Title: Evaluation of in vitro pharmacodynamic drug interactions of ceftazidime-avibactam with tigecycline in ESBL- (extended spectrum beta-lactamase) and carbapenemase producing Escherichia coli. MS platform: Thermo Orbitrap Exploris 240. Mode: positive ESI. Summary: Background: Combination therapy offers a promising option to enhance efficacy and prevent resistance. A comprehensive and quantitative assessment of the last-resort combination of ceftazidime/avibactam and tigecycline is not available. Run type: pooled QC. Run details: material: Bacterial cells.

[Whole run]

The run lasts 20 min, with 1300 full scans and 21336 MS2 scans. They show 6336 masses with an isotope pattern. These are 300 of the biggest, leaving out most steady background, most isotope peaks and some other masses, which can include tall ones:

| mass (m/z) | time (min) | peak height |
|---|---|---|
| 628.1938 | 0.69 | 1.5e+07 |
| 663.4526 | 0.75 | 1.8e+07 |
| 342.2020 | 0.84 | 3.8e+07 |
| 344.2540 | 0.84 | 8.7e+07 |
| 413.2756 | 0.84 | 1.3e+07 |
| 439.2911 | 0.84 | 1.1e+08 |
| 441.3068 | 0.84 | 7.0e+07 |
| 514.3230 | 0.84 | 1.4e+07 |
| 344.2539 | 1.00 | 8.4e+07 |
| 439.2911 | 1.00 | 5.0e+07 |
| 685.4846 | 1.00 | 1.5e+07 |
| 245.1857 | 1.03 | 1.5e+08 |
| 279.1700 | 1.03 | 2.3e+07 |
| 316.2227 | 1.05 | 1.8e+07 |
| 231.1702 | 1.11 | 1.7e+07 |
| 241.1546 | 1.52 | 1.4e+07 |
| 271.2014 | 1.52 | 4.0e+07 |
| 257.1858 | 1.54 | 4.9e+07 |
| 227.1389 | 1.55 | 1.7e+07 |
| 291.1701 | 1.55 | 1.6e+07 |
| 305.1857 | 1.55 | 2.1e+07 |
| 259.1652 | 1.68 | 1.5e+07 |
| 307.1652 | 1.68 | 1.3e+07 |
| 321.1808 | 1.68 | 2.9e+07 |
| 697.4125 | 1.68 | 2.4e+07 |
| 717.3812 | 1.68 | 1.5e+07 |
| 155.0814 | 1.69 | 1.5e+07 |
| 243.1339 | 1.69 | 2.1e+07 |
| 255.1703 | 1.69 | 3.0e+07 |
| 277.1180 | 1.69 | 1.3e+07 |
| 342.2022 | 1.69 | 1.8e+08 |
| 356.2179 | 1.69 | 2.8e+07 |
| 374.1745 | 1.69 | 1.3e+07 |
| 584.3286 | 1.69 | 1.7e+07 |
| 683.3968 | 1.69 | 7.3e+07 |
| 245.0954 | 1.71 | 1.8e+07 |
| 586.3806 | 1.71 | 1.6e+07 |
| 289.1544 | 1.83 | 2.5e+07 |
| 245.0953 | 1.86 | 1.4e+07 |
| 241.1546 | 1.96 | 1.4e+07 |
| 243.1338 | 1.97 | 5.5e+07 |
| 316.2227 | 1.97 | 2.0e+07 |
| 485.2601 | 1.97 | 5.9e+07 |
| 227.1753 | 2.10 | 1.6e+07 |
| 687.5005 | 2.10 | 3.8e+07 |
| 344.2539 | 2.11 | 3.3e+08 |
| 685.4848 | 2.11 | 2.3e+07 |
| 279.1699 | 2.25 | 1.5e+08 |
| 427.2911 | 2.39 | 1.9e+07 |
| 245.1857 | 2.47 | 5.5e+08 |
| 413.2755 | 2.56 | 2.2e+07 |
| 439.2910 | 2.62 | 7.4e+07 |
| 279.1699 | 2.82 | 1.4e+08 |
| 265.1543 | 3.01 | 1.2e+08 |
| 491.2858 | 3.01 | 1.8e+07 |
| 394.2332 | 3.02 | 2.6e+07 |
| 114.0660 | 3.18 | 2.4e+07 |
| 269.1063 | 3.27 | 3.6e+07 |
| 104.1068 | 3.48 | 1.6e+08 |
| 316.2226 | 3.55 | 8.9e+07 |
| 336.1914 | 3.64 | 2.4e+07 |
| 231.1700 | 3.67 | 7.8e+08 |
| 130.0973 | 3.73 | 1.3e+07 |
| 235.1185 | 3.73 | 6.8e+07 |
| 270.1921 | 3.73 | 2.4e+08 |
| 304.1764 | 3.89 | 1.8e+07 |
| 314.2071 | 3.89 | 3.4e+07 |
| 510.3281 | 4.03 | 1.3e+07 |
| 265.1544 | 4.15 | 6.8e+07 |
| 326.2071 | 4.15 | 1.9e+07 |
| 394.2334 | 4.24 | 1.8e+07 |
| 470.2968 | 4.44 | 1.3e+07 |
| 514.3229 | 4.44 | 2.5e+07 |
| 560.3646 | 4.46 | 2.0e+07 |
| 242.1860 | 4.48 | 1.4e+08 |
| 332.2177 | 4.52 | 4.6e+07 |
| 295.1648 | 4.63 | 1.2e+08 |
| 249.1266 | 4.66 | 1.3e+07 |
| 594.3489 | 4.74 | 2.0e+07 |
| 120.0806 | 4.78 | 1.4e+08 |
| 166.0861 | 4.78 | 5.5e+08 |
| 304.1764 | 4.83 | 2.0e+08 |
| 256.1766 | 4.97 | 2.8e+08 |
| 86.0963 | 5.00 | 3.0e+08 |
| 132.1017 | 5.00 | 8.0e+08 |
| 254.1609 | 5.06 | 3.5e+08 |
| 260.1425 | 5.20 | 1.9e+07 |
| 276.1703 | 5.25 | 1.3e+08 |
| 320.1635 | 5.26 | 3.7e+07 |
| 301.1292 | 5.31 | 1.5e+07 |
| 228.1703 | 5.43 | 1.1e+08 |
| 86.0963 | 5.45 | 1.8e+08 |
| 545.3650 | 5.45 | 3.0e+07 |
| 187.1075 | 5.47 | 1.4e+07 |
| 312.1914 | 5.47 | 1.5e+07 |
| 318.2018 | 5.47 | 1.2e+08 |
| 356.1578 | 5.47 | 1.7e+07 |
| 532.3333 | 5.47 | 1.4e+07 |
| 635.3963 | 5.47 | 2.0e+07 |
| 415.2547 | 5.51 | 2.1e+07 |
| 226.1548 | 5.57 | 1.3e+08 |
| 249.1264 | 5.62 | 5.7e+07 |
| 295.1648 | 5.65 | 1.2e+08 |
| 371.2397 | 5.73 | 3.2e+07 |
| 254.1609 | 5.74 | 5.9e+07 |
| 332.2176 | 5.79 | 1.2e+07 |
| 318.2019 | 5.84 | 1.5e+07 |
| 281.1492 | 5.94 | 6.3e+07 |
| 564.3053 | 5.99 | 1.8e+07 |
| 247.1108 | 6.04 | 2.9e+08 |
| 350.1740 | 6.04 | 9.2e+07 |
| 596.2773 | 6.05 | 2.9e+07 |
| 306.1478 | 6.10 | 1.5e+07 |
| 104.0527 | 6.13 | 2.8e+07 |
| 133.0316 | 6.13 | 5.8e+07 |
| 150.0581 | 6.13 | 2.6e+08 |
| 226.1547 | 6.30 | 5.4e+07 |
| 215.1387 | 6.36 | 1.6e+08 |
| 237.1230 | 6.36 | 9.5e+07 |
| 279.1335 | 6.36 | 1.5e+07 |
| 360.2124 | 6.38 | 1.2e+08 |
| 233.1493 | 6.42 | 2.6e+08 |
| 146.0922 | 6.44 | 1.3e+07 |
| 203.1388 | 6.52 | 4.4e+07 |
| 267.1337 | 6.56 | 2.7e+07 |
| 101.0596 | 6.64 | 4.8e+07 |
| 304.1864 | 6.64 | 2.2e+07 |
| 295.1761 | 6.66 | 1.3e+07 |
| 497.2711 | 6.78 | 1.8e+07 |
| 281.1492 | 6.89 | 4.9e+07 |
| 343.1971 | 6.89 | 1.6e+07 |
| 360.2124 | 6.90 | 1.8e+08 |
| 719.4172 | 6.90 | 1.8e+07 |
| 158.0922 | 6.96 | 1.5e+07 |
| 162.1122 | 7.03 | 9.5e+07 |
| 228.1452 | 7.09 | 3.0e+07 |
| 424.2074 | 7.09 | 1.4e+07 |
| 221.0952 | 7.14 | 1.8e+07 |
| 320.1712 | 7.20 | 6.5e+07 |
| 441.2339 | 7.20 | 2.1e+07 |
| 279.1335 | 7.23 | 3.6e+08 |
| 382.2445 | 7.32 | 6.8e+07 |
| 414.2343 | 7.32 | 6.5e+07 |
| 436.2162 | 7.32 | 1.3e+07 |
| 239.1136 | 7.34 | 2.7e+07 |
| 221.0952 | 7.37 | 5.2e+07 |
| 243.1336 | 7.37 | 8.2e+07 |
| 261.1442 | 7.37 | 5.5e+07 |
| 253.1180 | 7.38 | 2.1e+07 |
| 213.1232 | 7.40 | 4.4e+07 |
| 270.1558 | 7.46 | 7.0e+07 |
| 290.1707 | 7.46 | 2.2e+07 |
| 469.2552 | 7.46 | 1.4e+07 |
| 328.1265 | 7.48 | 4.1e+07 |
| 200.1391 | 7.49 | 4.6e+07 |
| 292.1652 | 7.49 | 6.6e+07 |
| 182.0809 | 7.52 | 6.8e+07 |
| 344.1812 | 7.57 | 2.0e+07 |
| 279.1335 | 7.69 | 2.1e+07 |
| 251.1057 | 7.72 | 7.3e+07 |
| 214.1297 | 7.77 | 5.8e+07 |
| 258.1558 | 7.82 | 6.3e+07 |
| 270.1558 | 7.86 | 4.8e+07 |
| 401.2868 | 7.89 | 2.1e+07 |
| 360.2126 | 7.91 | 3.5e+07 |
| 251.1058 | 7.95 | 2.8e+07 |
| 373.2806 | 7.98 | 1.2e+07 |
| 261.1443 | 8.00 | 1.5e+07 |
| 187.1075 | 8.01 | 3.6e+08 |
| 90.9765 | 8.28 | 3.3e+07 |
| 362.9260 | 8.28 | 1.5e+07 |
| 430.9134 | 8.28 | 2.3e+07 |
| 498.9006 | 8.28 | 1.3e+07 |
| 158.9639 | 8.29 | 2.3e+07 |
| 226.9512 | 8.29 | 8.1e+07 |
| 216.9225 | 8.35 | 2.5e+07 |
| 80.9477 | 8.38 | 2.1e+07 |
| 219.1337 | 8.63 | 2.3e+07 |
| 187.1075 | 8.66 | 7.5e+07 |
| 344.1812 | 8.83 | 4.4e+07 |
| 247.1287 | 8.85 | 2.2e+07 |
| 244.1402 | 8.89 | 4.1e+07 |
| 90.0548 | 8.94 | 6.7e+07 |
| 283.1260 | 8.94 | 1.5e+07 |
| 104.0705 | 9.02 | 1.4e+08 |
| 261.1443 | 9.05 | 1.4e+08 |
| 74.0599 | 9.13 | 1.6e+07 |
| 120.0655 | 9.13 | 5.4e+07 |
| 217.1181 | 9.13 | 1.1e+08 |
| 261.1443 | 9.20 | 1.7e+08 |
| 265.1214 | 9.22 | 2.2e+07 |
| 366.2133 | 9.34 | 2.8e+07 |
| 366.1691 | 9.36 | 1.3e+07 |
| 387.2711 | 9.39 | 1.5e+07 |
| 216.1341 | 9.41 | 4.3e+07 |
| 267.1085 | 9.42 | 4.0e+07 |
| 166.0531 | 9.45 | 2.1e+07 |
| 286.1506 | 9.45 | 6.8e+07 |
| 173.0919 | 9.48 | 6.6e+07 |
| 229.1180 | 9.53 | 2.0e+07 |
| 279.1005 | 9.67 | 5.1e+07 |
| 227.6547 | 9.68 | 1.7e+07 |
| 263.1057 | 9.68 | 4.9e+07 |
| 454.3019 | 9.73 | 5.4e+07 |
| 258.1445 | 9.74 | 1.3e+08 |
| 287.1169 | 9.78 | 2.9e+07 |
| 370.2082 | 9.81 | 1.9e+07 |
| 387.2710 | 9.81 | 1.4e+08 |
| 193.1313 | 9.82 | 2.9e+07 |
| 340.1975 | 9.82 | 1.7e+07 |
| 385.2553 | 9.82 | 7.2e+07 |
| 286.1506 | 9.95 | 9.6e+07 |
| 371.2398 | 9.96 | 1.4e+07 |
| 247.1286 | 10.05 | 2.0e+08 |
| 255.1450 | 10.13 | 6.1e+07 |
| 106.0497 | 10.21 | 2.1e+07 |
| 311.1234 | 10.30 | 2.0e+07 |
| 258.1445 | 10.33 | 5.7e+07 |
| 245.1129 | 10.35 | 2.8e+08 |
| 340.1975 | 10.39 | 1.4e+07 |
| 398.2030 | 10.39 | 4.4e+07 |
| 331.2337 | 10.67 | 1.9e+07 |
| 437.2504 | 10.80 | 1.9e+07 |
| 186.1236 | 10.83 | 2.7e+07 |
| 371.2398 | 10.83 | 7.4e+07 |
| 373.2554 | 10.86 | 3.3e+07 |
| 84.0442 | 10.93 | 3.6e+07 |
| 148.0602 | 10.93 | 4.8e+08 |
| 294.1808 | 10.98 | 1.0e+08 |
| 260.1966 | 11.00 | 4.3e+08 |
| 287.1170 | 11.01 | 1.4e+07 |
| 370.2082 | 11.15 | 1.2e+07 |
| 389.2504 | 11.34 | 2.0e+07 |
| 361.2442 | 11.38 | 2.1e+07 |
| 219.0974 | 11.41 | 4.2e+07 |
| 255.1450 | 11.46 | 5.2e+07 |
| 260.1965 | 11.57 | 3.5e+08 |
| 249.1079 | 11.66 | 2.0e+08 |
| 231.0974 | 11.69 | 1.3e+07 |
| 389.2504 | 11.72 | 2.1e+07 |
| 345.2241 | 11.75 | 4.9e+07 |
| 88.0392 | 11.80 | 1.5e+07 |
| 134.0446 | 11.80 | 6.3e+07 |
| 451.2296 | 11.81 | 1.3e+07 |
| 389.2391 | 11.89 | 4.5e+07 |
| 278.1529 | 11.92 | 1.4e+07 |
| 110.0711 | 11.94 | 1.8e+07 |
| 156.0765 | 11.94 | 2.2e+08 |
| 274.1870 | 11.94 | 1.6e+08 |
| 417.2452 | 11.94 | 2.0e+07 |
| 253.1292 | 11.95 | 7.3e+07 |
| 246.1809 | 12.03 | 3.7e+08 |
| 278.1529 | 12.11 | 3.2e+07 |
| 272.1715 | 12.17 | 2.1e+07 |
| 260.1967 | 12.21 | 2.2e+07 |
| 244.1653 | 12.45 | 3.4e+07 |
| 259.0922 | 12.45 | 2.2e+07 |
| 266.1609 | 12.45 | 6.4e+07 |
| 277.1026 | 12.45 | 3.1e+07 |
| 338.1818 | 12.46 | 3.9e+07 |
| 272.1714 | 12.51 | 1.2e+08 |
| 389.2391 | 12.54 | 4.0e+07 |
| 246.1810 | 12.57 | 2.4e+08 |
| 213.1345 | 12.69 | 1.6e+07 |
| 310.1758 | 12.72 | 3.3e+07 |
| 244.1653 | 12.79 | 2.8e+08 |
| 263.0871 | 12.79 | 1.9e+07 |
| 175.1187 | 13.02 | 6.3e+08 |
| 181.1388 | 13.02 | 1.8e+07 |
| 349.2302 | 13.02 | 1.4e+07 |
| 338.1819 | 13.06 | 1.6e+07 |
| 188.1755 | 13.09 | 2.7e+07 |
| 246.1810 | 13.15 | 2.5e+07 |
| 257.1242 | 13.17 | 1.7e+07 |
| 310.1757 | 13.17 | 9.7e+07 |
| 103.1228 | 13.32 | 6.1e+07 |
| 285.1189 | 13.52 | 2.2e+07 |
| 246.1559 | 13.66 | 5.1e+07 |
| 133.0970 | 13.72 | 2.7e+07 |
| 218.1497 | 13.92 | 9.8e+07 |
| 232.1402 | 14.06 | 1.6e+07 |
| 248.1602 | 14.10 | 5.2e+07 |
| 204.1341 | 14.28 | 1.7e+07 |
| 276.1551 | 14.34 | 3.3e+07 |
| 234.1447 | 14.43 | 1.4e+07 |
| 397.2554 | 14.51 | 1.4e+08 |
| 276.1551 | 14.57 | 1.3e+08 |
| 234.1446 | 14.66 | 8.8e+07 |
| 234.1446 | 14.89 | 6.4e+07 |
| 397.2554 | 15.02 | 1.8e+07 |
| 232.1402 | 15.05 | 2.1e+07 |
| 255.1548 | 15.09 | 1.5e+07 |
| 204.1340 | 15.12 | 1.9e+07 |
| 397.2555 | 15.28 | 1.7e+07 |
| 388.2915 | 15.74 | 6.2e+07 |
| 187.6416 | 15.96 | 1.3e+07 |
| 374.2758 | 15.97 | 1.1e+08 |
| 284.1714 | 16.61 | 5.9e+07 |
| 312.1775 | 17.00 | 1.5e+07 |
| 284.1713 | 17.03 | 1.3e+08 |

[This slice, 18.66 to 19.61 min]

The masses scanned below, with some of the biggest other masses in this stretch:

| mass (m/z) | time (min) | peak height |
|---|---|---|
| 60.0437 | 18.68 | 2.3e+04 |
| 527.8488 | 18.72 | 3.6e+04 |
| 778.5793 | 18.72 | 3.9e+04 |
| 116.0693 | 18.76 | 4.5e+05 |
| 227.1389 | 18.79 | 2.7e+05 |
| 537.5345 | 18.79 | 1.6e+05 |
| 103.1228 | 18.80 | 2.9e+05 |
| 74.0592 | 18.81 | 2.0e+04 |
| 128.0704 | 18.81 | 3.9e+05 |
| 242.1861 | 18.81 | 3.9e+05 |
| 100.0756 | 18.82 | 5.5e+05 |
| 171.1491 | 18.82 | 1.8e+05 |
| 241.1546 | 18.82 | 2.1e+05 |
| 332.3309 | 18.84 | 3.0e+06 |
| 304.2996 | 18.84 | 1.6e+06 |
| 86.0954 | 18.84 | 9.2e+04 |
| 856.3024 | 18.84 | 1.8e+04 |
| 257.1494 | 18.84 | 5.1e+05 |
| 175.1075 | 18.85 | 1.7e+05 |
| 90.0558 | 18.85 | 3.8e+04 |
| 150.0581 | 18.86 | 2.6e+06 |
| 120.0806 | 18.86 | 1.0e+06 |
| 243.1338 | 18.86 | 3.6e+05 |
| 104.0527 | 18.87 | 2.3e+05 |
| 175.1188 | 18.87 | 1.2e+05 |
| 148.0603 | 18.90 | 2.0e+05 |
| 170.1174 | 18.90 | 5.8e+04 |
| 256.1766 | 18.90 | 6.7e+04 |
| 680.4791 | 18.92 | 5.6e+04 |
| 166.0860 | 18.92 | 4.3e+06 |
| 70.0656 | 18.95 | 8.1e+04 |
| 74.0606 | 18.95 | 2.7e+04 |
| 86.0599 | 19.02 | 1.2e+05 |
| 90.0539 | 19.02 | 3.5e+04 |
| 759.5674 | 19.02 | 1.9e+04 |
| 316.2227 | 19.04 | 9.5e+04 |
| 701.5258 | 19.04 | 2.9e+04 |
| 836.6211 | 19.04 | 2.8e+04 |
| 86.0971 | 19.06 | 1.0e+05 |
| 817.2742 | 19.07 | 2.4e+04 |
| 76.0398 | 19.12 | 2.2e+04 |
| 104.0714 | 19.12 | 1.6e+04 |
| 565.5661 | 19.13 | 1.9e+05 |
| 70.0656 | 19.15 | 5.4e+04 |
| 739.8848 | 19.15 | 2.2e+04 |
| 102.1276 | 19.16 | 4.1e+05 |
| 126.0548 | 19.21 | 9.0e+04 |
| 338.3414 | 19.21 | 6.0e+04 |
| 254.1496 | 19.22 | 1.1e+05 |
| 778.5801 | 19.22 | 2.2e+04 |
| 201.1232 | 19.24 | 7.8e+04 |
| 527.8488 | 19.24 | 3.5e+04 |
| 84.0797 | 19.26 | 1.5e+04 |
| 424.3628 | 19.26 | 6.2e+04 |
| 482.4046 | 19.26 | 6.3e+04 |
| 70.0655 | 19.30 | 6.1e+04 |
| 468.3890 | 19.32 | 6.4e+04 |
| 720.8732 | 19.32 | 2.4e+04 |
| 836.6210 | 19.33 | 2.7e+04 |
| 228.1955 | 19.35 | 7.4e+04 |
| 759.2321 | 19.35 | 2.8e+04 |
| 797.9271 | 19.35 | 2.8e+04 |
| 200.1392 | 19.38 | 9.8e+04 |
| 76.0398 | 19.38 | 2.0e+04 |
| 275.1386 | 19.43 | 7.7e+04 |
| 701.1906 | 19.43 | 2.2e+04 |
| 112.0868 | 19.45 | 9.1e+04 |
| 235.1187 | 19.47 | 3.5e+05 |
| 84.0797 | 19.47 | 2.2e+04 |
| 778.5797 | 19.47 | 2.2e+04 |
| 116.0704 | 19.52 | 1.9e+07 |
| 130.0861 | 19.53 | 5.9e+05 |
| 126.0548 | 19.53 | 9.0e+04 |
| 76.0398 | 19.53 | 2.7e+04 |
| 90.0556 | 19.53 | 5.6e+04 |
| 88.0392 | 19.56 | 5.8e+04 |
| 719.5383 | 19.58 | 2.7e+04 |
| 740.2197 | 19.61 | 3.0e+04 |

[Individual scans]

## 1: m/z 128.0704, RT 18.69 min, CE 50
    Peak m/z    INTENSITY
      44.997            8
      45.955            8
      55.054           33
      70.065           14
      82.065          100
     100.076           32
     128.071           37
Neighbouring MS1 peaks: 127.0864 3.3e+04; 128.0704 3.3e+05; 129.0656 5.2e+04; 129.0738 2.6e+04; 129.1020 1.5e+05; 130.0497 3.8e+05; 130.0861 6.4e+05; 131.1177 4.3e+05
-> Ion formula C6H10NO2+; adduct and structure open.
Peak formulas, by exact mass:
m/z 44.997 CHO2+ loss of C5H9N
m/z 55.054 C4H7+ loss of C2H3NO2
m/z 70.065 C4H8N+ loss of C2H2O2
m/z 82.065 C5H8N+ loss of CH2O2
m/z 100.076 C5H10NO+ loss of CO
m/z 128.071 precursor

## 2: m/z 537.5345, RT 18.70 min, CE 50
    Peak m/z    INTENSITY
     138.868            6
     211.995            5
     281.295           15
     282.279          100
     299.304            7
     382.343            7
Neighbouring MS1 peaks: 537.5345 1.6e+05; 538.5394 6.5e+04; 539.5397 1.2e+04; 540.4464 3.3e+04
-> C34H69N2O2+; most likely C34H68N2O2 as [M+H]+. No structure assigned. Likely class: Fatty Acyls.
Peak formulas, by exact mass:
m/z 281.295 C18H37N2+
m/z 282.279 C18H36NO+
Candidates for C34H68N2O2 [M+H]+, with the chance of each:
N-[2-(hexadecanoylamino)ethyl]hexadecanamide, CCCCCCCCCCCCCCCC(=O)NCCNC(=O)CCCCCCCCCCCCCCC: 0.55
2-hexyl-N-[2-(2-hexyldecanoylamino)ethyl]decanamide, CCCCCCCCC(CCCCCC)C(=O)NCCNC(=O)C(CCCCCC)CCCCCCCC: 0.04
something else: 0.41

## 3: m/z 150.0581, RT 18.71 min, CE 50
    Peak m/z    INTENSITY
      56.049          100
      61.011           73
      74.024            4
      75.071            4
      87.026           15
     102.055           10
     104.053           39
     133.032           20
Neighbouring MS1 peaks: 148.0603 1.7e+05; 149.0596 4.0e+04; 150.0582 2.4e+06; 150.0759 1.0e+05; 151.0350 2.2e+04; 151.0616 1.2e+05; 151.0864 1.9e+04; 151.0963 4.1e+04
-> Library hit: Methionine; C5H11NO2S; [M+H]+; CSCCC(N)C(=O)O. No standard was run, so an isomer is possible. (Carboxylic acids and derivatives).
Peak formulas, by exact mass:
m/z 56.049 C3H6N+ loss of C2H6O2S
m/z 61.011 C2H5S+ loss of C3H7NO2
m/z 74.024 C2H4NO2+ loss of C3H8S
m/z 87.026 C4H7S+ loss of CH5NO2
m/z 102.055 C4H8NO2+ loss of CH4S
m/z 104.053 C4H10NS+ loss of CH2O2
m/z 133.032 C5H9O2S+ loss of NH3

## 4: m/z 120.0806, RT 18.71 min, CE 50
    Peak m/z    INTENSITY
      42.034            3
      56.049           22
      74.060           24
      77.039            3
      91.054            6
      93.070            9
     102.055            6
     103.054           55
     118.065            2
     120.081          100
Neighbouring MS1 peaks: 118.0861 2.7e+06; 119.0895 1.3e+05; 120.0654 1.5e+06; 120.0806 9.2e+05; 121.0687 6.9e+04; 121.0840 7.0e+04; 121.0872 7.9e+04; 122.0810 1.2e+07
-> Ion formula C8H10N+; adduct and structure open. Possibly formed in the source.
Peak formulas, by exact mass:
m/z 42.034 C2H4N+ loss of C6H6
m/z 56.049 C3H6N+ loss of C5H4
m/z 77.039 C6H5+ loss of C2H5N
m/z 91.054 C7H7+ loss of CH3N
m/z 93.070 C7H9+ loss of HCN
m/z 103.054 C8H7+ loss of NH3
m/z 120.081 precursor

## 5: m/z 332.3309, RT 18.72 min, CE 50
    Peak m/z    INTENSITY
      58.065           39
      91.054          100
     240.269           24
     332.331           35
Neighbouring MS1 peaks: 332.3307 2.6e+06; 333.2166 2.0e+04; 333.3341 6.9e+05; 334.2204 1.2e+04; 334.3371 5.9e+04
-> Benzyl-dimethyl-tetradecylammonium, CCCCCCCCCCCCCC[N+](C)(C)Cc1ccccc1 or a close isomer (C23H42N, [M]+). Likely class: Benzene and substituted derivatives.
Peak formulas, by exact mass:
m/z 58.065 C3H8N+
m/z 91.054 C7H7+
m/z 240.269 C16H34N+ loss of C7H8
m/z 332.331 precursor

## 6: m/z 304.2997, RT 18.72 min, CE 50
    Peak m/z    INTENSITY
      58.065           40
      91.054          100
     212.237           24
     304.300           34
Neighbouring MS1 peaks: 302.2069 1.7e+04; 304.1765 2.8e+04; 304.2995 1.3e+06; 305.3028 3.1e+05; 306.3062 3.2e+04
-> Benzododecinium, CCCCCCCCCCCC[N+](C)(C)Cc1ccccc1 or a close isomer (C21H38N, [M]+). Likely class: Benzene and substituted derivatives.
Peak formulas, by exact mass:
m/z 58.065 C3H8N+
m/z 91.054 C7H7+
m/z 212.237 C14H30N+ loss of C7H8
m/z 304.300 precursor

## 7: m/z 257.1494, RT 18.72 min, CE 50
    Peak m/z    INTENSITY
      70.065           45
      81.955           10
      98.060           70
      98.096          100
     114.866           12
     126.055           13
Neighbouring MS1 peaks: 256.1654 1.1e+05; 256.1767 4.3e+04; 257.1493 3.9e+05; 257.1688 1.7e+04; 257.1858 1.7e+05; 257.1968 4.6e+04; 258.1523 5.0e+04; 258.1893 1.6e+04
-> Ion formula C12H21N2O4+; adduct and structure open. Likely class: Carboxylic acids and derivatives.
Peak formulas, by exact mass:
m/z 70.065 C4H8N+ loss of C8H13NO4
m/z 98.060 C5H8NO+ loss of C7H13NO3
m/z 98.096 C6H12N+ loss of C6H9NO4
m/z 126.055 C6H8NO2+ loss of C6H13NO2

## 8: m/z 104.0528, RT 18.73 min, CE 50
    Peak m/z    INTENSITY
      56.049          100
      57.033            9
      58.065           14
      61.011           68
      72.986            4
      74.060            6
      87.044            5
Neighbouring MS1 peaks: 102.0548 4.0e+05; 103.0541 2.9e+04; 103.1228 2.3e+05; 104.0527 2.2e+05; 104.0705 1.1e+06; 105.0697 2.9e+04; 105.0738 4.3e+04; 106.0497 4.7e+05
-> C4H10NS+; most likely C4H9NS as [M+H]+. No structure assigned.
Peak formulas, by exact mass:
m/z 56.049 C3H6N+ loss of CH4S
m/z 58.065 C3H8N+ loss of CH2S
m/z 61.011 C2H5S+ loss of C2H5N
Candidates for C4H9NS [M+H]+, with the chance of each:
CSCCC=N (in silico): 0.17
1-(methylsulfanylmethyl)aziridine, CSCN1CC1: 0.10
N-(methylsulfanylmethyl)ethenamine, C=CNCSC: 0.05
something else: 0.68

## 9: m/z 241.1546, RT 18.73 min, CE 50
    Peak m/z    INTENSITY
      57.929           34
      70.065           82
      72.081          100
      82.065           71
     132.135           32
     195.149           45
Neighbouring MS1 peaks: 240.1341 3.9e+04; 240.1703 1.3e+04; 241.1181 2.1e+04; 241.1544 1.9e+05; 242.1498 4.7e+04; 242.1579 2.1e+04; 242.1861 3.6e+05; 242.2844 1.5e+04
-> Ion formula C12H21N2O3+; adduct and structure open. Likely class: Carboxylic acids and derivatives.
Peak formulas, by exact mass:
m/z 70.065 C4H8N+ loss of C8H13NO3
m/z 72.081 C4H10N+ loss of C8H11NO3
m/z 82.065 C5H8N+ loss of C7H13NO3
m/z 195.149 C11H19N2O+ loss of CH2O2

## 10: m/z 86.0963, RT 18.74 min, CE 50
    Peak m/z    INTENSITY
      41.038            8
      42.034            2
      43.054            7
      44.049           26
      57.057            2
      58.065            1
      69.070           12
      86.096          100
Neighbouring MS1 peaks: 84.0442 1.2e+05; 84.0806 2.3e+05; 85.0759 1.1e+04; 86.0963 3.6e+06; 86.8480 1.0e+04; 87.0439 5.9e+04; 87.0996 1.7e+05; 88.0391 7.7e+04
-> Ion formula C5H12N+; adduct and structure open. Possibly formed in the source.
Peak formulas, by exact mass:
m/z 41.038 C3H5+ loss of C2H7N
m/z 42.034 C2H4N+ loss of C3H8
m/z 43.054 C3H7+ loss of C2H5N
m/z 44.049 C2H6N+ loss of C3H6
m/z 69.070 C5H9+ loss of NH3
m/z 86.096 precursor

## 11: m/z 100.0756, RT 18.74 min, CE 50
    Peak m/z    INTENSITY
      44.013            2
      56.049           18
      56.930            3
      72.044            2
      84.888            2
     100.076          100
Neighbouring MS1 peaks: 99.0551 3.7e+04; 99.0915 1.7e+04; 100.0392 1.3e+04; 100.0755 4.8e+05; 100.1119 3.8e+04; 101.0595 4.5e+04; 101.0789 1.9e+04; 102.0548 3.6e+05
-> Ion formula C5H10NO+; adduct and structure open.
Peak formulas, by exact mass:
m/z 44.013 CH2NO+ loss of C4H8
m/z 56.049 C3H6N+ loss of C2H4O
m/z 72.044 C3H6NO+ loss of C2H4
m/z 100.076 precursor

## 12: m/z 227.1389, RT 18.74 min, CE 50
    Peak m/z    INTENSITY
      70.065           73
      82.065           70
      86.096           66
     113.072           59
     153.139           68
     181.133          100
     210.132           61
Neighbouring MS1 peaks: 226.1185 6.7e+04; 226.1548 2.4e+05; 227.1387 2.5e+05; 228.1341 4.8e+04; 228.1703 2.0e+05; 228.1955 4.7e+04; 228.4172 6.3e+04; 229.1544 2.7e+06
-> C11H19N2O3+; most likely C11H18N2O3 as [M+H]+. No structure assigned. Likely class: Carboxylic acids and derivatives.
Peak formulas, by exact mass:
m/z 70.065 C4H8N+ loss of C7H11NO3
m/z 82.065 C5H8N+ loss of C6H11NO3
m/z 86.096 C5H12N+ loss of C6H7NO3
m/z 113.072 C5H9N2O+ loss of C6H10O2
m/z 153.139 C9H17N2+ loss of C2H2O3
m/z 181.133 C10H17N2O+ loss of CH2O2
Candidates for C11H18N2O3 [M+H]+, with the chance of each:
cyclo(L-Leu-L-4-Hyp), CC(C)CC1NC(=O)C2CC(O)CN2C1=O: 0.12
CC(C)CC1NC(=O)C2C(O)CCN2C1=O: 0.10
CCC(C)C1NC(=O)C2C(O)CCN2C1=O: 0.07
CCC(C)C1NC(=O)C2CCC(O)N2C1=O: 0.04
Staphyloamide A, CCC(C)C1NC(=O)C2(O)CCCN2C1=O: 0.04
something else: 0.63

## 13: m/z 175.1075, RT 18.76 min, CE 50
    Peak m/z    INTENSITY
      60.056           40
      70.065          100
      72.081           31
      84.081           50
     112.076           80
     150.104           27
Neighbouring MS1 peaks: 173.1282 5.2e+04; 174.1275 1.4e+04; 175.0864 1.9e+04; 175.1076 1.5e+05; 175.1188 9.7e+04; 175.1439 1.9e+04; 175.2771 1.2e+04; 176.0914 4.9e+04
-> Ion formula C7H15N2O3+; adduct and structure open. Likely class: Carboxylic acids and derivatives.
Peak formulas, by exact mass:
m/z 70.065 C4H8N+ loss of C3H7NO3
m/z 72.081 C4H10N+ loss of C3H5NO3
m/z 84.081 C5H10N+ loss of C2H5NO3
m/z 112.076 C6H10NO+ loss of CH5NO2
Candidates for C7H14N2O3 [M+H]+, with the chance of each:
N-epsilon-Formyl-L-lysine, NC(CCCCNC=O)C(=O)O: 0.20
something else: 0.80

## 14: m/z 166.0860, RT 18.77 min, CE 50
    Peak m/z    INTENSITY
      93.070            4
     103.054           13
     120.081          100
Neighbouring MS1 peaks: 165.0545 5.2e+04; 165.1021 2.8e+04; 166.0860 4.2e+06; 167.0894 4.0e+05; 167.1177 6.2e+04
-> C9H11NO2, seen as [M+H]+. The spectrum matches Phenylalanine, NC(Cc1ccccc1)C(=O)O (MSI level 2). Compound class: Carboxylic acids and derivatives.
Peak formulas, by exact mass:
m/z 93.070 C7H9+ loss of C2H3NO2
m/z 103.054 C8H7+ loss of CH5NO2
m/z 120.081 C8H10N+ loss of CH2O2

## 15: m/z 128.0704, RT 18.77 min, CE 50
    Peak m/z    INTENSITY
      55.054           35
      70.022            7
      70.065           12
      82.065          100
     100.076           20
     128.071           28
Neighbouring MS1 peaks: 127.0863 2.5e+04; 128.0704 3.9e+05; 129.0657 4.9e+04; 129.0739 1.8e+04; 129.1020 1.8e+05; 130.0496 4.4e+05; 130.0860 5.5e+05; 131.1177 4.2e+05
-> Ion formula C6H10NO2+; adduct and structure open.
Peak formulas, by exact mass:
m/z 55.054 C4H7+ loss of C2H3NO2
m/z 70.065 C4H8N+ loss of C2H2O2
m/z 82.065 C5H8N+ loss of CH2O2
m/z 100.076 C5H10NO+ loss of CO
m/z 128.071 precursor
Candidates, with the chance of each:
O=C(O)C1=NCCCC1 as [M+H]+: 0.31
Isoguvacine, O=C(O)C1=CCNCC1 as [M+H]+: 0.07
O=C(O)C1CCC(O)CN1 as [M+H-H2O]+: 0.04
4-Methylene-proline, C=C1CNC(C(=O)O)C1 as [M+H]+: 0.04
something else: 0.54

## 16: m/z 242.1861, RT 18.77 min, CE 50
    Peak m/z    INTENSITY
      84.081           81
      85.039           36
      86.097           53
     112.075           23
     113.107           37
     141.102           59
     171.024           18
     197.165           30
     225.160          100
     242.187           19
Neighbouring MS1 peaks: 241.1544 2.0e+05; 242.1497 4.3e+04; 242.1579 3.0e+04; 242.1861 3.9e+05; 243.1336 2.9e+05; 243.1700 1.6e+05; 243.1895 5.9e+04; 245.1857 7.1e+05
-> C12H24N3O2+; most likely C12H23N3O2 as [M+H]+. No structure assigned.
Peak formulas, by exact mass:
m/z 84.081 C5H10N+ loss of C7H14N2O2
m/z 85.039 C3H5N2O+ loss of C9H19NO
m/z 86.097 C5H12N+ loss of C7H12N2O2
m/z 112.075 C6H10NO+ loss of C6H14N2O
m/z 113.107 C6H13N2+ loss of C6H11NO2
m/z 141.102 C7H13N2O+ loss of C5H11NO
m/z 197.165 C11H21N2O+ loss of CH3NO
m/z 225.160 C12H21N2O2+ loss of NH3
m/z 242.187 precursor
Candidates for C12H23N3O2 [M+H]+, with the chance of each:
3-(4-aminobutyl)-6-(2-methylpropyl)piperazine-2,5-dione, CC(C)CC1NC(=O)C(CCCCN)NC1=O: 0.34
3-(4-aminobutyl)-6-[(2S)-butan-2-yl]piperazine-2,5-dione, CCC(C)C1NC(=O)C(CCCCN)NC1=O (in silico): 0.12
something else: 0.54

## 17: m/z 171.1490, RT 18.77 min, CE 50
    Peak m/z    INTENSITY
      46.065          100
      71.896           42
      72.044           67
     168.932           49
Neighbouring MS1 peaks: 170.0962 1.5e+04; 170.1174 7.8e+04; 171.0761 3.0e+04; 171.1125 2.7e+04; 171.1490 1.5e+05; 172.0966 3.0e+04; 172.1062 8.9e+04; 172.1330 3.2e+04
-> C9H19N2O+; most likely C9H18N2O as [M+H]+. No structure assigned.
Peak formulas, by exact mass:
m/z 46.065 C2H8N+ loss of C7H11NO
m/z 72.044 C3H6NO+ loss of C6H13N

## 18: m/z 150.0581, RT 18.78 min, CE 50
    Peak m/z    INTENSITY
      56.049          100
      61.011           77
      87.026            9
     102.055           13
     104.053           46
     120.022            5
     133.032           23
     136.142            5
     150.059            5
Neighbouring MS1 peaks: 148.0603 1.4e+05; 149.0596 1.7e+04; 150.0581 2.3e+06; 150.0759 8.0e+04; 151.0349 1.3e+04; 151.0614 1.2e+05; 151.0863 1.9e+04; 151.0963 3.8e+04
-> Putatively Methionine (C5H11NO2S, [M+H]+): CSCCC(N)C(=O)O. Class: Carboxylic acids and derivatives.
Peak formulas, by exact mass:
m/z 56.049 C3H6N+ loss of C2H6O2S
m/z 61.011 C2H5S+ loss of C3H7NO2
m/z 102.055 C4H8NO2+ loss of CH4S
m/z 104.053 C4H10NS+ loss of CH2O2
m/z 133.032 C5H9O2S+ loss of NH3
m/z 150.059 precursor

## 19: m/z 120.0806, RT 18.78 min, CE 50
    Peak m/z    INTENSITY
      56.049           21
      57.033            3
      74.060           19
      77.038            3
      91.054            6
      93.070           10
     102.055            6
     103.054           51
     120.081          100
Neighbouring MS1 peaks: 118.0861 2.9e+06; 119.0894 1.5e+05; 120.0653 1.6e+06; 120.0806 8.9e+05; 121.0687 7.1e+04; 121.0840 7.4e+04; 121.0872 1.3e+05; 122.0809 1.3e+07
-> Ion formula C8H10N+; adduct and structure open. Possibly formed in the source.
Peak formulas, by exact mass:
m/z 56.049 C3H6N+ loss of C5H4
m/z 77.038 C6H5+ loss of C2H5N
m/z 91.054 C7H7+ loss of CH3N
m/z 93.070 C7H9+ loss of HCN
m/z 103.054 C8H7+ loss of NH3
m/z 120.081 precursor

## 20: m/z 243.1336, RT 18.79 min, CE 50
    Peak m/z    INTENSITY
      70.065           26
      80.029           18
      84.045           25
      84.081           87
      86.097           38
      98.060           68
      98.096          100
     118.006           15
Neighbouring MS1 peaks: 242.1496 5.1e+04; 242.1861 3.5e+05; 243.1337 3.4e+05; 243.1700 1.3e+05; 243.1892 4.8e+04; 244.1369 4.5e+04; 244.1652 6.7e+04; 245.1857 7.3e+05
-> Ion formula C11H19N2O4+; adduct and structure open.
Peak formulas, by exact mass:
m/z 70.065 C4H8N+ loss of C7H11NO4
m/z 84.045 C4H6NO+ loss of C7H13NO3
m/z 84.081 C5H10N+ loss of C6H9NO4
m/z 86.097 C5H12N+ loss of C6H7NO4
m/z 98.060 C5H8NO+ loss of C6H11NO3
m/z 98.096 C6H12N+ loss of C5H7NO4

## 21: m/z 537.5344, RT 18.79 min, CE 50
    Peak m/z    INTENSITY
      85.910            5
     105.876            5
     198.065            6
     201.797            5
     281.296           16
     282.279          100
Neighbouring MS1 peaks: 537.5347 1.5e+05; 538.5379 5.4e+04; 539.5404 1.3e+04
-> Ion formula C34H69N2O2+; adduct and structure open. Likely class: Fatty Acyls.
Peak formulas, by exact mass:
m/z 281.296 C18H37N2+
m/z 282.279 C18H36NO+

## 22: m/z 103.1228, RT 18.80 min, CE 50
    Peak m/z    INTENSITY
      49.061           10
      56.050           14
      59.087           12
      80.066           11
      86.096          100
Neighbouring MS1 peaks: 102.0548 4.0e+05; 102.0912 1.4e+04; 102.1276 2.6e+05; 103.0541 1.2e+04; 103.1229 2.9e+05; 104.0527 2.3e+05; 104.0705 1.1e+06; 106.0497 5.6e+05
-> C5H15N2+; most likely C5H14N2 as [M+H]+. No structure assigned. Likely class: Organonitrogen compounds.
Peak formulas, by exact mass:
m/z 56.050 C3H6N+
m/z 86.096 C5H12N+ loss of NH3
Candidates for C5H14N2 [M+H]+, with the chance of each:
Cadaverine, NCCCCCN: 0.34
Dimethylaminopropylamine, CN(C)CCCN: 0.06
N-Isopropylethylenediamine, CC(C)NCCN: 0.05
something else: 0.55

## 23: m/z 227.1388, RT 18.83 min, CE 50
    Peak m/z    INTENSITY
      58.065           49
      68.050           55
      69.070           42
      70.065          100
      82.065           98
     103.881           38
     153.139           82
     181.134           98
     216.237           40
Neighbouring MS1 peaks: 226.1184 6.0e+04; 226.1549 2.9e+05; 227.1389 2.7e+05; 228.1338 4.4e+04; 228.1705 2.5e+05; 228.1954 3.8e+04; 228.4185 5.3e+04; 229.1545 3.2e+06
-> C11H19N2O3+; most likely C11H18N2O3 as [M+H]+. No structure assigned. Likely class: Carboxylic acids and derivatives.
Peak formulas, by exact mass:
m/z 58.065 C3H8N+ loss of C8H11NO3
m/z 68.050 C4H6N+ loss of C7H13NO3
m/z 69.070 C5H9+ loss of C6H10N2O3
m/z 70.065 C4H8N+ loss of C7H11NO3
m/z 82.065 C5H8N+ loss of C6H11NO3
m/z 153.139 C9H17N2+ loss of C2H2O3
m/z 181.134 C10H17N2O+ loss of CH2O2

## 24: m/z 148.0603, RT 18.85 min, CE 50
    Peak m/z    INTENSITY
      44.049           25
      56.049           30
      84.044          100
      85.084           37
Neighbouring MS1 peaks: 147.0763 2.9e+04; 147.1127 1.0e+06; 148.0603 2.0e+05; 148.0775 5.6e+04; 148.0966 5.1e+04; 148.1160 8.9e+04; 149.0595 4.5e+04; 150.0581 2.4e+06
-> C5H10NO4+; most likely C5H9NO4 as [M+H]+. No structure assigned. Likely class: Carboxylic acids and derivatives.
Peak formulas, by exact mass:
m/z 44.049 C2H6N+ loss of C3H4O4
m/z 56.049 C3H6N+ loss of C2H4O4
m/z 84.044 C4H6NO+ loss of CH2O2 + H2O
Candidates for C5H9NO4 [M+H]+, with the chance of each:
glutamic acid, NC(CCC(=O)O)C(=O)O: 0.47
2-Oxo-4-hydroxy-5-aminovalerate, NCC(O)CC(=O)C(=O)O: 0.05
4-Hydroxyglutamate semialdehyde, NC(CC(O)C=O)C(=O)O: 0.04
something else: 0.44

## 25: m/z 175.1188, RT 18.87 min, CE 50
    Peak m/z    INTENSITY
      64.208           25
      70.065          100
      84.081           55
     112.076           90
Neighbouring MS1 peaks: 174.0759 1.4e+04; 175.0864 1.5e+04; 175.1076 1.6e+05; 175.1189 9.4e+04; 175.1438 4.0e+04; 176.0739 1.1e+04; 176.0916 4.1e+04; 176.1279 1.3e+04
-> C6H15N4O2+; most likely C6H14N4O2 as [M+H]+. No structure assigned. The spectrum may be mixed.
Peak formulas, by exact mass:
m/z 70.065 C4H8N+ loss of C2H7N3O2
m/z 84.081 C5H10N+ loss of CH5N3O2
Candidates for C6H14N4O2 [M+H]+, with the chance of each:
Arginine, NC(N)=NCCCC(N)C(=O)O: 0.37
something else: 0.63

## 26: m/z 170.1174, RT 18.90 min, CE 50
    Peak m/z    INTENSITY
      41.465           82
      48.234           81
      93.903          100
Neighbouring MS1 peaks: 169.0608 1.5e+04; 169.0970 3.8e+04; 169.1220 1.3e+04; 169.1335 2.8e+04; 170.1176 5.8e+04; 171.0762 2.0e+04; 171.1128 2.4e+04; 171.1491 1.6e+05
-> Ion formula C9H16NO2+; adduct and structure open. A better scan would help confirm this. Much of the strong signal is not assigned to this ion.

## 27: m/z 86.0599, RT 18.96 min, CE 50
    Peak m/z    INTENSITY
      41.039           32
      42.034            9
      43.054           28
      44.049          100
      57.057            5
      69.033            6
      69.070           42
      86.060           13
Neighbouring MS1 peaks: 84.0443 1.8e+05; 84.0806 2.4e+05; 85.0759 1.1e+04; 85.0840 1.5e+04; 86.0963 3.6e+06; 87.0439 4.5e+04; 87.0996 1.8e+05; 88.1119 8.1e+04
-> C4H8NO+; most likely C4H7NO as [M+H]+. No structure assigned. The spectrum may be mixed.
Peak formulas, by exact mass:
m/z 41.039 C3H5+ loss of CH3NO
m/z 42.034 C2H4N+ loss of C2H4O
m/z 43.054 C3H7+ loss of HNCO
m/z 44.049 C2H6N+ loss of C2H2O
m/z 69.033 C4H5O+ loss of NH3
m/z 86.060 precursor
Candidates for C4H7NO [M+H]+, with the chance of each:
pyrrolidin-3-one, O=C1CCNC1: 0.10
2-methylazetidin-3-one, CC1NCC1=O: 0.03
something else: 0.87

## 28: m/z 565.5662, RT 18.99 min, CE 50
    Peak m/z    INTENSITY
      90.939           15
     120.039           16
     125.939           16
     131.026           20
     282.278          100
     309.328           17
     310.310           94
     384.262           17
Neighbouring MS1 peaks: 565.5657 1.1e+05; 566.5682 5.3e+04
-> C36H73N2O2+; most likely C36H72N2O2 as [M+H]+. No structure assigned.
Peak formulas, by exact mass:
m/z 282.278 C18H36NO+
m/z 310.310 C20H40NO+

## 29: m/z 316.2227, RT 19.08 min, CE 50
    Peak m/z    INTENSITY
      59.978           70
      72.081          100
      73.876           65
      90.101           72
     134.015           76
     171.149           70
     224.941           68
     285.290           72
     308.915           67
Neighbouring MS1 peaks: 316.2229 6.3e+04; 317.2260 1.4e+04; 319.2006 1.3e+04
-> Likely CC(C)C(N)C(=O)NC(C(=O)NC(C(=O)O)C(C)C)C(C)C or a close isomer (C15H29N3O4, [M+H]+). Much of the strong signal is not assigned to this ion.

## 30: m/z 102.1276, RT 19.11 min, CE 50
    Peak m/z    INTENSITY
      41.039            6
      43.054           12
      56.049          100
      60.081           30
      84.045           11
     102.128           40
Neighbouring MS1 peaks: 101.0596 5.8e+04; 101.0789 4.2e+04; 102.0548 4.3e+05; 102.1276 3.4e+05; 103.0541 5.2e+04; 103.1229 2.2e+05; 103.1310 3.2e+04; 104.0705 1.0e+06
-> C6H16N+; most likely C6H15N as [M+H]+. No structure assigned. The spectrum may be mixed.

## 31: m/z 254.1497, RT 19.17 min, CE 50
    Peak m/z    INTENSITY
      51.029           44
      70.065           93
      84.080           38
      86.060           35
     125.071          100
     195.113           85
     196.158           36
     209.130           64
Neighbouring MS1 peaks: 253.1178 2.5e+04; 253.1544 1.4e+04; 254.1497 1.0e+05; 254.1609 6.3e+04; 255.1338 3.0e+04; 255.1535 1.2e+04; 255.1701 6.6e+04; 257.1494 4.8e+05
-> Ion formula C12H20N3O3+; adduct and structure open. Likely class: Carboxylic acids and derivatives.
Peak formulas, by exact mass:
m/z 70.065 C4H8N+ loss of C8H12N2O3
m/z 84.080 C5H10N+ loss of C7H10N2O3
m/z 86.060 C4H8NO+ loss of C8H12N2O2
m/z 125.071 C6H9N2O+ loss of C6H11NO2
m/z 195.113 C10H15N2O2+ loss of C2H5NO

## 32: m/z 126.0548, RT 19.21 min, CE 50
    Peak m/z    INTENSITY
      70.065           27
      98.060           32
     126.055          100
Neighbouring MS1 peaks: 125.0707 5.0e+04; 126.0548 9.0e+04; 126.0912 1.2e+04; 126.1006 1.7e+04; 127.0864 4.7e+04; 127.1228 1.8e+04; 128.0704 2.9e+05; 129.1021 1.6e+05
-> Ion formula C6H8NO2+; adduct and structure open.
Peak formulas, by exact mass:
m/z 70.065 C4H8N+ loss of C2O2
m/z 98.060 C5H8NO+ loss of CO
m/z 126.055 precursor

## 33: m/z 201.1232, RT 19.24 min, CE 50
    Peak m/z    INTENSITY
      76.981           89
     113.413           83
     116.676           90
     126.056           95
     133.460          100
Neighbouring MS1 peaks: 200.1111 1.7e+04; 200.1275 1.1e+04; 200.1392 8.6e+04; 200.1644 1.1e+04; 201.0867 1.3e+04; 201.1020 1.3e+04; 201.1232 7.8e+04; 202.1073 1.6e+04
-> Best ion formula, uncertain: C9H17N2O3+. A better scan would help confirm this. Much of the strong signal is not assigned to this ion.

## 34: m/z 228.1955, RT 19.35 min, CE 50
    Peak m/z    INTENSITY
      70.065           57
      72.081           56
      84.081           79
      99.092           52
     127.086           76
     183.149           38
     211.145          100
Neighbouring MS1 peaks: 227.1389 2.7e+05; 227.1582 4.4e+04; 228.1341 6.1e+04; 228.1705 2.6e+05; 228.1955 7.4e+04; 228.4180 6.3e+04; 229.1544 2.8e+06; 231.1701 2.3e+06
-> C13H26NO2+; most likely C13H25NO2 as [M+H]+. No structure assigned. Much of the strong signal is not assigned to this ion. The spectrum may be mixed.

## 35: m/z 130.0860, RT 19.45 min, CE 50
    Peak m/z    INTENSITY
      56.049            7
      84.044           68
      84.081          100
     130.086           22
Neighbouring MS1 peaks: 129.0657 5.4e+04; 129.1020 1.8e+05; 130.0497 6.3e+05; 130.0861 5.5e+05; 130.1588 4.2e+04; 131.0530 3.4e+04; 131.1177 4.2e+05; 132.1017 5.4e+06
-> Tentatively Pipecolic acid, O=C(O)C1CCCCN1 (C6H11NO2, [M+H]+). Likely class: Carboxylic acids and derivatives. The spectrum may be mixed.
Peak formulas, by exact mass:
m/z 56.049 C3H6N+ loss of C3H6O2
m/z 84.044 C4H6NO+ loss of C2H6O
m/z 84.081 C5H10N+ loss of CH2O2
m/z 130.086 precursor
Candidates for C6H11NO2 [M+H]+, with the chance of each:
Pipecolic acid, O=C(O)C1CCCCN1: 0.70
something else: 0.30

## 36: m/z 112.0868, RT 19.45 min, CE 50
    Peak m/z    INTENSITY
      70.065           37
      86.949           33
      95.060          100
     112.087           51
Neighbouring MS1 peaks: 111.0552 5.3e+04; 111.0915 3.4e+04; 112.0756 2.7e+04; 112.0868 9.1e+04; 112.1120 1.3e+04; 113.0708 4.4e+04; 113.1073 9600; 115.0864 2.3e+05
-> C5H10N3+; most likely C5H9N3 as [M+H]+. No structure assigned.
Peak formulas, by exact mass:
m/z 70.065 C4H8N+ loss of CH2N2
m/z 95.060 C5H7N2+ loss of NH3
m/z 112.087 precursor
Candidates for C5H9N3 [M+H]+, with the chance of each:
Betazole, NCCc1ccn[nH]1: 0.34
something else: 0.66

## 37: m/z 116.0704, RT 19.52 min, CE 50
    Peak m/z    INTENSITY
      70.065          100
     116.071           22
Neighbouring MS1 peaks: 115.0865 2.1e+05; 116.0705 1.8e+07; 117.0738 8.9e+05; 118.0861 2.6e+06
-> Likely Proline, O=C(O)C1CCCN1 (C5H9NO2, [M+H]+). Likely class: Carboxylic acids and derivatives. A better scan would help confirm this.
Peak formulas, by exact mass:
m/z 70.065 C4H8N+ pyrrolinium (proline/pyrrolidine immonium)
m/z 116.071 precursor
Candidates for C5H9NO2 [M+H]+, with the chance of each:
Proline, O=C(O)C1CCCN1: 0.84
something else: 0.16

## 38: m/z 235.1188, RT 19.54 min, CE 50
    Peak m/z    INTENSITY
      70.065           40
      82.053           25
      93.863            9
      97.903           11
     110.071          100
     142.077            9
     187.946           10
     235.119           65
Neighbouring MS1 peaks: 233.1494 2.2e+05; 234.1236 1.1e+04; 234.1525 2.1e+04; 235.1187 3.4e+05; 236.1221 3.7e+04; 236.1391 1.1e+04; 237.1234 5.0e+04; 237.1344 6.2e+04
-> Likely Cyclo(his-pro), O=C1C(Cc2cnc[nH]2)N=C(O)C2CCCN12 (C11H14N4O2, [M+H]+). Likely class: Carboxylic acids and derivatives.
Peak formulas, by exact mass:
m/z 70.065 C4H8N+ pyrrolinium (proline/pyrrolidine immonium)
m/z 110.071 C5H8N3+ histidine immonium
m/z 235.119 precursor
Candidates for C11H14N4O2 [M+H]+, with the chance of each:
Cyclo(his-pro), O=C1C(Cc2cnc[nH]2)N=C(O)C2CCCN12: 0.83
something else: 0.17

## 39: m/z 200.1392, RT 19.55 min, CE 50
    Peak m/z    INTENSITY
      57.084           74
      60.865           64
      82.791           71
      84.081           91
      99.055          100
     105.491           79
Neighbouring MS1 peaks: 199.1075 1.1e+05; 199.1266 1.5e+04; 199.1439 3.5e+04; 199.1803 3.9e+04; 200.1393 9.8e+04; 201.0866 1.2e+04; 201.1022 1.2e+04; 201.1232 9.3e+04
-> C9H18N3O2+; most likely C9H17N3O2 as [M+H]+. No structure assigned. Much of the strong signal is not assigned to this ion.

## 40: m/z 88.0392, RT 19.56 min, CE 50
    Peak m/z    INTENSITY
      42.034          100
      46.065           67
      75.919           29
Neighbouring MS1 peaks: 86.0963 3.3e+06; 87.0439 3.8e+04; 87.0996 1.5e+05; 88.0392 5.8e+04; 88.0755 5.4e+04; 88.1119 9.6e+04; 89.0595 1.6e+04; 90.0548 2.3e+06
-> C3H6NO2+; most likely C3H5NO2 as [M+H]+. No structure assigned. The spectrum may be mixed.
Peak formulas, by exact mass:
m/z 42.034 C2H4N+ loss of CH2O2
Candidates for C3H5NO2 [M+H]+, with the chance of each:
Dehydroalanine, C=C(N)C(=O)O: 0.32
2-Oxazolidinone, O=C1NCCO1: 0.05
something else: 0.63

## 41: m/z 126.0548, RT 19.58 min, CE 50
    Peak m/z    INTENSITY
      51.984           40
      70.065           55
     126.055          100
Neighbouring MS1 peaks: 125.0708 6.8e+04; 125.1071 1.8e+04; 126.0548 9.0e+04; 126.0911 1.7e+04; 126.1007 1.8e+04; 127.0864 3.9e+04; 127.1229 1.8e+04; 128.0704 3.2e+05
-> Ion formula C6H8NO2+; adduct and structure open. A better scan would help confirm this.
Peak formulas, by exact mass:
m/z 70.065 C4H8N+ loss of C2O2
m/z 126.055 precursor

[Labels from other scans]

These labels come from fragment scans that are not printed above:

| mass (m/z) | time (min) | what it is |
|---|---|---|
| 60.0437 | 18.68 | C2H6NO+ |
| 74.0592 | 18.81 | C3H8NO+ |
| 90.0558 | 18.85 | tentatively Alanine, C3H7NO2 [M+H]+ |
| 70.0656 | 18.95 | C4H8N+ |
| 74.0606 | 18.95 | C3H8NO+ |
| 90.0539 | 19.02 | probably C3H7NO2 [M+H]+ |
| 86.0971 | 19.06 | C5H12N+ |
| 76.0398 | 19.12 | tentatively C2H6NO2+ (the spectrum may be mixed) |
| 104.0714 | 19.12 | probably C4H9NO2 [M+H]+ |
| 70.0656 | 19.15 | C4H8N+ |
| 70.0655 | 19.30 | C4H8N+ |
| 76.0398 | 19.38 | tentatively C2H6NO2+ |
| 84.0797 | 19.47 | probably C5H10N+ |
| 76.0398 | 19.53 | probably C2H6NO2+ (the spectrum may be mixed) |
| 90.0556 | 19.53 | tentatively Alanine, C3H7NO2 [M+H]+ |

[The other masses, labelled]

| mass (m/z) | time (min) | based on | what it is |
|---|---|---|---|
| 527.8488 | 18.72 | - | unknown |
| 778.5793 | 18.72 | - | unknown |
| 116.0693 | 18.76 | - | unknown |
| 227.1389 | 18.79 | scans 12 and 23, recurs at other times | probably C11H18N2O3 [M+H]+ (perhaps background, or a peak's tail) |
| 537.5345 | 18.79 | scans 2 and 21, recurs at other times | probably C34H68N2O2 [M+H]+ (perhaps background, or a peak's tail) |
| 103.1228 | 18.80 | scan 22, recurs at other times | probably C5H14N2 [M+H]+ (perhaps background, or a peak's tail) |
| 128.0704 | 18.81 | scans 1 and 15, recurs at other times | C6H10NO2+ (perhaps background, or a peak's tail) |
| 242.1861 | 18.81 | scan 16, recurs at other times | probably C12H23N3O2 [M+H]+ (perhaps background, or a peak's tail) |
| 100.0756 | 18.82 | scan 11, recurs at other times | C5H10NO+ (perhaps background, or a peak's tail) |
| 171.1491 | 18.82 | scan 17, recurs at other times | probably C9H18N2O [M+H]+ (perhaps background, or a peak's tail) |
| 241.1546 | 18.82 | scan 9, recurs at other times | C12H21N2O3+ (perhaps background, or a peak's tail) |
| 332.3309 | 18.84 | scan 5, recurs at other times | Benzyl-dimethyl-tetradecylammonium or an isomer, C23H42N [M]+, usually a lab contaminant (perhaps background, or a peak's tail) |
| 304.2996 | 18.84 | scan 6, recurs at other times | Benzododecinium or an isomer, C21H38N [M]+, usually a lab contaminant (perhaps background, or a peak's tail) |
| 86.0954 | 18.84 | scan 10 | C5H12N+ |
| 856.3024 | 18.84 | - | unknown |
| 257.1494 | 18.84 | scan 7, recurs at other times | C12H21N2O4+ (perhaps background, or a peak's tail) |
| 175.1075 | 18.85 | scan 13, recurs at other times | C7H15N2O3+ (perhaps background, or a peak's tail) |
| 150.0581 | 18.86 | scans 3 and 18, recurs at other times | putatively Methionine, C5H11NO2S [M+H]+ (perhaps background, or a peak's tail) |
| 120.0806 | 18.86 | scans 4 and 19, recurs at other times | C8H10N+ (perhaps background, or a peak's tail) |
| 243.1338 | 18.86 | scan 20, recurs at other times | C11H19N2O4+ (perhaps background, or a peak's tail) |
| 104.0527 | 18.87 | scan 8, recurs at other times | probably C4H9NS [M+H]+ (perhaps background, or a peak's tail) |
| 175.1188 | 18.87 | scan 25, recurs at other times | probably C6H14N4O2 [M+H]+ (the spectrum may be mixed) (perhaps background, or a peak's tail) |
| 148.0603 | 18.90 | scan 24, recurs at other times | probably C5H9NO4 [M+H]+ (perhaps background, or a peak's tail) |
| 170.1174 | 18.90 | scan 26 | probably C9H16NO2+ (the spectrum may be mixed) |
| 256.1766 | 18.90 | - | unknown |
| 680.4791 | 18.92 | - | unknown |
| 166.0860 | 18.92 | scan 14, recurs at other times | putatively Phenylalanine, C9H11NO2 [M+H]+ (perhaps background, or a peak's tail) |
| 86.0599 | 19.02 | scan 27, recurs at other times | probably C4H7NO [M+H]+ (the spectrum may be mixed) (perhaps background, or a peak's tail) |
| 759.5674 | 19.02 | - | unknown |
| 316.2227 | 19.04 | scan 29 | likely CC(C)C(N)C(=O)NC(C(=O)NC(C(=O)O)C(C)C)C(C)C or an isomer, C15H29N3O4 [M+H]+ (the spectrum may be mixed) |
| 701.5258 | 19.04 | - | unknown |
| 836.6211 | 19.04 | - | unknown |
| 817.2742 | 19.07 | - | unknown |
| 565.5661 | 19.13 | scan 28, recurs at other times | probably C36H72N2O2 [M+H]+ (perhaps background, or a peak's tail) |
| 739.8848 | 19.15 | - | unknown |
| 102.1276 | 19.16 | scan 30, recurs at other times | probably C6H15N [M+H]+ (the spectrum may be mixed) (perhaps background, or a peak's tail) |
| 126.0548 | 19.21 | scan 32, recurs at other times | C6H8NO2+ (perhaps background, or a peak's tail) |
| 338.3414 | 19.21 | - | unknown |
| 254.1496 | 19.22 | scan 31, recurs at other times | C12H20N3O3+ (perhaps background, or a peak's tail) |
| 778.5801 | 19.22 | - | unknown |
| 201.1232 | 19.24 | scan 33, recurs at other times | tentatively C9H17N2O3+ (the spectrum may be mixed) (perhaps background, or a peak's tail) |
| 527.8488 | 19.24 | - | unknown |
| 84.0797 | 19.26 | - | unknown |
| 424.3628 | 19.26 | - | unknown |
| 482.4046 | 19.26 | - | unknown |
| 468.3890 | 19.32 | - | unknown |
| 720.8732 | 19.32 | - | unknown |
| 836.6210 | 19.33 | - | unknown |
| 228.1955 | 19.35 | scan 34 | probably C13H25NO2 [M+H]+ (the spectrum may be mixed) |
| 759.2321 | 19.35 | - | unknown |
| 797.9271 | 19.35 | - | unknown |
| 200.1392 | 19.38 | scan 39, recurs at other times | probably C9H17N3O2 [M+H]+ (the spectrum may be mixed) (perhaps background, or a peak's tail) |
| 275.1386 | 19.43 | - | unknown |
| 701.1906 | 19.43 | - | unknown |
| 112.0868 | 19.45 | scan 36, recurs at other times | probably C5H9N3 [M+H]+ (perhaps background, or a peak's tail) |
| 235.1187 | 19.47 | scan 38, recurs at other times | likely Cyclo(his-pro), C11H14N4O2 [M+H]+ (perhaps background, or a peak's tail) |
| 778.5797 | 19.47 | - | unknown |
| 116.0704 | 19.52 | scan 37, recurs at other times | likely Proline, C5H9NO2 [M+H]+ (perhaps background, or a peak's tail) |
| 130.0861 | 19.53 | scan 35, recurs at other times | tentatively Pipecolic acid, C6H11NO2 [M+H]+ (the spectrum may be mixed) (perhaps background, or a peak's tail) |
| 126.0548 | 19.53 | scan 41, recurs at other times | probably C6H8NO2+ (perhaps background, or a peak's tail) |
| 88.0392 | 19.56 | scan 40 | probably C3H5NO2 [M+H]+ (the spectrum may be mixed) |
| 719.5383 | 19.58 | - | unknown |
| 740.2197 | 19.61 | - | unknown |